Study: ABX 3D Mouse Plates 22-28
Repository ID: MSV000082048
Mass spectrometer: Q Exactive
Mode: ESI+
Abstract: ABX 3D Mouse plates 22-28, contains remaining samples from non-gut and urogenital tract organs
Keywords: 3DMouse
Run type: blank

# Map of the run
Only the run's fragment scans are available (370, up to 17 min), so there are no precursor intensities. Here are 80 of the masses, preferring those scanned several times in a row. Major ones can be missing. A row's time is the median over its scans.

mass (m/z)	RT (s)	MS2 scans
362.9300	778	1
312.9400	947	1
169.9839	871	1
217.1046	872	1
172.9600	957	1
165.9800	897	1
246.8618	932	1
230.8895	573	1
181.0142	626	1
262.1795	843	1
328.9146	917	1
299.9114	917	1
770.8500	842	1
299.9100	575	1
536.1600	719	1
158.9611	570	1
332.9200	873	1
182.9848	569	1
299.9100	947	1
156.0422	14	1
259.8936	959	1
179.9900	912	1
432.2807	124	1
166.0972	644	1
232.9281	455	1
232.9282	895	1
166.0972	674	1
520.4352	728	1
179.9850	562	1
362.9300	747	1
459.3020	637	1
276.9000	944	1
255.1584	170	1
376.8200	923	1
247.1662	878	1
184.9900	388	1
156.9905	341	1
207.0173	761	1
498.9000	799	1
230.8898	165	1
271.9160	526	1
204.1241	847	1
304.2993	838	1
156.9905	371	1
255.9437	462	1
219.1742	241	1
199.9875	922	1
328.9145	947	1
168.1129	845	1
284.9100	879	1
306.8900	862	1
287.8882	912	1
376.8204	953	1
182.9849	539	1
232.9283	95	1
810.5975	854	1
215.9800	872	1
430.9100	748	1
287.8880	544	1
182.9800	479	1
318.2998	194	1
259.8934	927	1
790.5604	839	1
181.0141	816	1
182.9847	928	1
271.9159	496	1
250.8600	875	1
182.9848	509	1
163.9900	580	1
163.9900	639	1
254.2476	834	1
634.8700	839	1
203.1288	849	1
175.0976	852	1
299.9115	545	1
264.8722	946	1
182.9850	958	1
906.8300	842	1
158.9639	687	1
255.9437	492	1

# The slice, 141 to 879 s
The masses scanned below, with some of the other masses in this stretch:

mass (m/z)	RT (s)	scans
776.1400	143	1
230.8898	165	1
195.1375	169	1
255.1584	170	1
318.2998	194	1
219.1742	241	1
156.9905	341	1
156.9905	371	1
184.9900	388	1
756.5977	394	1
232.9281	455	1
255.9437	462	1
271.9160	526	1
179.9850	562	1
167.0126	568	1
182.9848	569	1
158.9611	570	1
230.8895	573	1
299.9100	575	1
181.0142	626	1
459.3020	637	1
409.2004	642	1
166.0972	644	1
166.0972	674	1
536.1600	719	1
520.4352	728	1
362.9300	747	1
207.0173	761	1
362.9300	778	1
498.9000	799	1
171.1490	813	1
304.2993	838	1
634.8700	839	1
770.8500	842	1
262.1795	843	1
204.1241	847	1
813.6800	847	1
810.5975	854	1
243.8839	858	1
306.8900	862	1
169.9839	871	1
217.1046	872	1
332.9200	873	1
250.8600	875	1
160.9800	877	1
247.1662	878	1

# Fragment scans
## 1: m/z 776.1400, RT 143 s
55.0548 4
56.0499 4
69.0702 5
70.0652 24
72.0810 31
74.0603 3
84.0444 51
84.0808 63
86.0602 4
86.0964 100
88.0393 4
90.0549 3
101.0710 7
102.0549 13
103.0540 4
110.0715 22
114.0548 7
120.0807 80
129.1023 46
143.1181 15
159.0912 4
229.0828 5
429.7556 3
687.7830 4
No confident formula. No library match.

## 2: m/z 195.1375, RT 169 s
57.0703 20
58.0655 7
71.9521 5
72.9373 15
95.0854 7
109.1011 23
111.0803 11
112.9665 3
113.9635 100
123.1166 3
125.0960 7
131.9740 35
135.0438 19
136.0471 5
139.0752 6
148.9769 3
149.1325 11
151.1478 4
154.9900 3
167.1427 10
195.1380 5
Best ion formula, uncertain: C12H19O2+. Much of the strong signal is not assigned to this ion.

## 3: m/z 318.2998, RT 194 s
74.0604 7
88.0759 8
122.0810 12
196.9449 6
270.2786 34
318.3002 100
Likely formula C18H39NO3 ([M+H]+, ion C18H40NO3+). (p = 0.78).
Peaks:
  74.0604 C3H8NO+
  88.0759 C4H10NO+
  122.0810 C4H12NO3+
  270.2786 C17H36NO+
  318.3002 precursor

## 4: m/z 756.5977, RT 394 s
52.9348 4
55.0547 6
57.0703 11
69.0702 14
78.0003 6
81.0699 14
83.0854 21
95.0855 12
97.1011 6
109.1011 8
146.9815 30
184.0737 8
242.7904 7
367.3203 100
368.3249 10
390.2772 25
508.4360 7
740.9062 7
No confident formula. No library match.

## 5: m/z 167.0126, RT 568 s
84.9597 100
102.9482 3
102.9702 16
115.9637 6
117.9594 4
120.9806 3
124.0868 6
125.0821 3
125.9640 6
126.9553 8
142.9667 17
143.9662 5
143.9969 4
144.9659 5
Reads as inorganic or metal-containing ion. (p = 0.80)

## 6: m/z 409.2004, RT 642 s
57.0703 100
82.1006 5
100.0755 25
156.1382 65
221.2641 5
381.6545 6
Tentatively S-(dibutylcarbamoyldisulfanyl) N,N-dibutylcarbamothioate, CCCCN(CCCC)C(=O)SSSC(=O)N(CCCC)CCCC (C18H36N2O2S3, [M+H]+). (p = 0.66).
Ranked candidates for C18H36N2O2S3 [M+H]+:
  S-(dibutylcarbamoyldisulfanyl) N,N-dibutylcarbamothioate, CCCCN(CCCC)C(=O)SSSC(=O)N(CCCC)CCCC: 0.66
  something else: 0.34
Peaks:
  57.0703 C4H9+
  100.0755 C5H10NO+
  156.1382 C9H18NO+

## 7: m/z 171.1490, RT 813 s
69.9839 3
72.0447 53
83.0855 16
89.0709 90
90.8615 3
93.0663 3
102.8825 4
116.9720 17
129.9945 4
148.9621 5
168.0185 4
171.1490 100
Likely formula C9H18N2O ([M+H]+, ion C9H19N2O+). (p = 0.88).
Ranked candidates for C9H18N2O [M+H]+:
  3-Cyclohexyl-1,1-dimethylurea, CN(C)C(=O)NC1CCCCC1: 0.15
  something else: 0.85
Peaks:
  72.0447 C3H6NO+
  83.0855 C6H11+
  89.0709 C3H9N2O+
  171.1490 precursor

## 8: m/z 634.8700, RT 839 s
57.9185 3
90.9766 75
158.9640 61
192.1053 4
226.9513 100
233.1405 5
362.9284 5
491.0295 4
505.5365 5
Reads as inorganic or metal-containing ion. (p = 0.80)

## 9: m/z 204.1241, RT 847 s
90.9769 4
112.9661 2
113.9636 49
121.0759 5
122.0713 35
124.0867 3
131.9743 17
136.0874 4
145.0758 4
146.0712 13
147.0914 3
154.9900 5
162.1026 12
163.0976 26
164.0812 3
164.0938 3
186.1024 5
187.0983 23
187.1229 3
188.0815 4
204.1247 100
Ion formula C10H14N5+; adduct and structure open. (p = 0.96).
Peaks:
  121.0759 C7H9N2+
  122.0713 C6H8N3+
  124.0867 C6H10N3+
  136.0874 C7H10N3+
  145.0758 C9H9N2+
  146.0712 C8H8N3+
  147.0914 C9H11N2+
  162.1026 C9H12N3+
  163.0976 C8H11N4+
  164.0938 C7H10N5+
  187.0983 C10H11N4+
  204.1247 precursor

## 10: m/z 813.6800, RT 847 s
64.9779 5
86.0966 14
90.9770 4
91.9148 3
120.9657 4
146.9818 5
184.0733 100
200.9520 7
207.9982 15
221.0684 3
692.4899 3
Likely formula C47H93N2O6P ([M+H]+, ion C47H94N2O6P+). (p = 0.78).
Peaks:
  86.0966 C5H12N+
  184.0733 C5H15NO4P+

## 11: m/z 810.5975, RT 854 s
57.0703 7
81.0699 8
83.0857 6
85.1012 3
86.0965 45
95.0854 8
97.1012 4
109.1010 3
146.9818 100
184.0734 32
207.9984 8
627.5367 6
Best ion formula, uncertain: C46H85NO8P+. This scan alone may not settle the call. Much of the strong signal is not assigned to this ion.

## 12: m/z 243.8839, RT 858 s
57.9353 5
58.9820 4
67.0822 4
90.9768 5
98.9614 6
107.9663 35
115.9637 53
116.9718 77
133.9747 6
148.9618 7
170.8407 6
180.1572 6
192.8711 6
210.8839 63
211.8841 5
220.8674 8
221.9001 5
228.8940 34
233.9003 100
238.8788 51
Reads as inorganic or metal-containing ion. (p = 0.80)

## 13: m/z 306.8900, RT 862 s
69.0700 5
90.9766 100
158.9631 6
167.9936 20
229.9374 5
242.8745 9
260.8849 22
Reads as inorganic or metal-containing ion. (p = 0.80)

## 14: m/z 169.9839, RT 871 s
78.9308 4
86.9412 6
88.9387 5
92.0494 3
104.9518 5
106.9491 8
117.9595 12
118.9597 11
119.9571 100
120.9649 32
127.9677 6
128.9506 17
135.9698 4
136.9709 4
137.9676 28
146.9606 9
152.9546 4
Reads as inorganic or metal-containing ion. (p = 0.80)

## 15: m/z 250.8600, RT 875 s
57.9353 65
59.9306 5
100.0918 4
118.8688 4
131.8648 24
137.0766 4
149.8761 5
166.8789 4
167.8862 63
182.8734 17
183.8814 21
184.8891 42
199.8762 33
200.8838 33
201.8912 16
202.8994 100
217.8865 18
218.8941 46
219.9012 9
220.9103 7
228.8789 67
Reads as inorganic or metal-containing ion. (p = 0.80)

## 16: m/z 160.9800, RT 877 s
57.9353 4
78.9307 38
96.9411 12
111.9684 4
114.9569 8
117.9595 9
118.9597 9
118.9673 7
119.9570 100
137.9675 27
Reads as inorganic or metal-containing ion. (p = 0.80)

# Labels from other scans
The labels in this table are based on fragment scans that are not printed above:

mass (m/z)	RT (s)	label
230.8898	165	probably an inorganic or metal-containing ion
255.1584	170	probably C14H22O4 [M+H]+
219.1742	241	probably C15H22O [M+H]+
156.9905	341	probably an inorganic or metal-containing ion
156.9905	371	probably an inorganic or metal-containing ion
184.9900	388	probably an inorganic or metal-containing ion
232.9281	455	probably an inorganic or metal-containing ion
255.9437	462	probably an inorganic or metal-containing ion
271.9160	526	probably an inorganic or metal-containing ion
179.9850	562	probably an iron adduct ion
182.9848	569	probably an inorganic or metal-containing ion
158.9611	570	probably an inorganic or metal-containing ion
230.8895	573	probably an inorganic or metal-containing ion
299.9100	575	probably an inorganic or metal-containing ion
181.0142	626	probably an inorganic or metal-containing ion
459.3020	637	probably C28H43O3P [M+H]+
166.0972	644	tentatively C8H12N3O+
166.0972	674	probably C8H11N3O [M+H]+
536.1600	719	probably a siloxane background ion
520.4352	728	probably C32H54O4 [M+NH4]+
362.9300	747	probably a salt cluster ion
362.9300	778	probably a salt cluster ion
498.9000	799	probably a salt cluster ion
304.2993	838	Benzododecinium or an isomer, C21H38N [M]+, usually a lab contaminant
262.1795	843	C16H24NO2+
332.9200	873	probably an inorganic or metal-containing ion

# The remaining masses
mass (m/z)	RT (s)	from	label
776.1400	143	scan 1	unknown
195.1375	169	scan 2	tentatively C12H19O2+ (the spectrum may be mixed)
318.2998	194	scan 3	probably C18H39NO3 [M+H]+
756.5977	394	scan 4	unknown
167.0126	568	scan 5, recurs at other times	probably an inorganic or metal-containing ion (perhaps background, or a peak's tail)
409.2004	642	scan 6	tentatively S-(dibutylcarbamoyldisulfanyl) N,N-dibutylcarbamothioate, C18H36N2O2S3 [M+H]+, usually a lab contaminant
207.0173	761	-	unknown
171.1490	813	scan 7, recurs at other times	probably C9H18N2O [M+H]+ (perhaps background, or a peak's tail)
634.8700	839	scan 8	probably an inorganic or metal-containing ion
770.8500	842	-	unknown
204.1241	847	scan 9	C10H14N5+
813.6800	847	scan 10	probably C47H93N2O6P [M+H]+
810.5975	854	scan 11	tentatively C46H85NO8P+ (the spectrum may be mixed)
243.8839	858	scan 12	probably an inorganic or metal-containing ion
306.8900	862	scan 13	probably an inorganic or metal-containing ion
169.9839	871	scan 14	probably an inorganic or metal-containing ion
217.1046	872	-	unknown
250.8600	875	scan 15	probably an inorganic or metal-containing ion
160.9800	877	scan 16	probably an inorganic or metal-containing ion
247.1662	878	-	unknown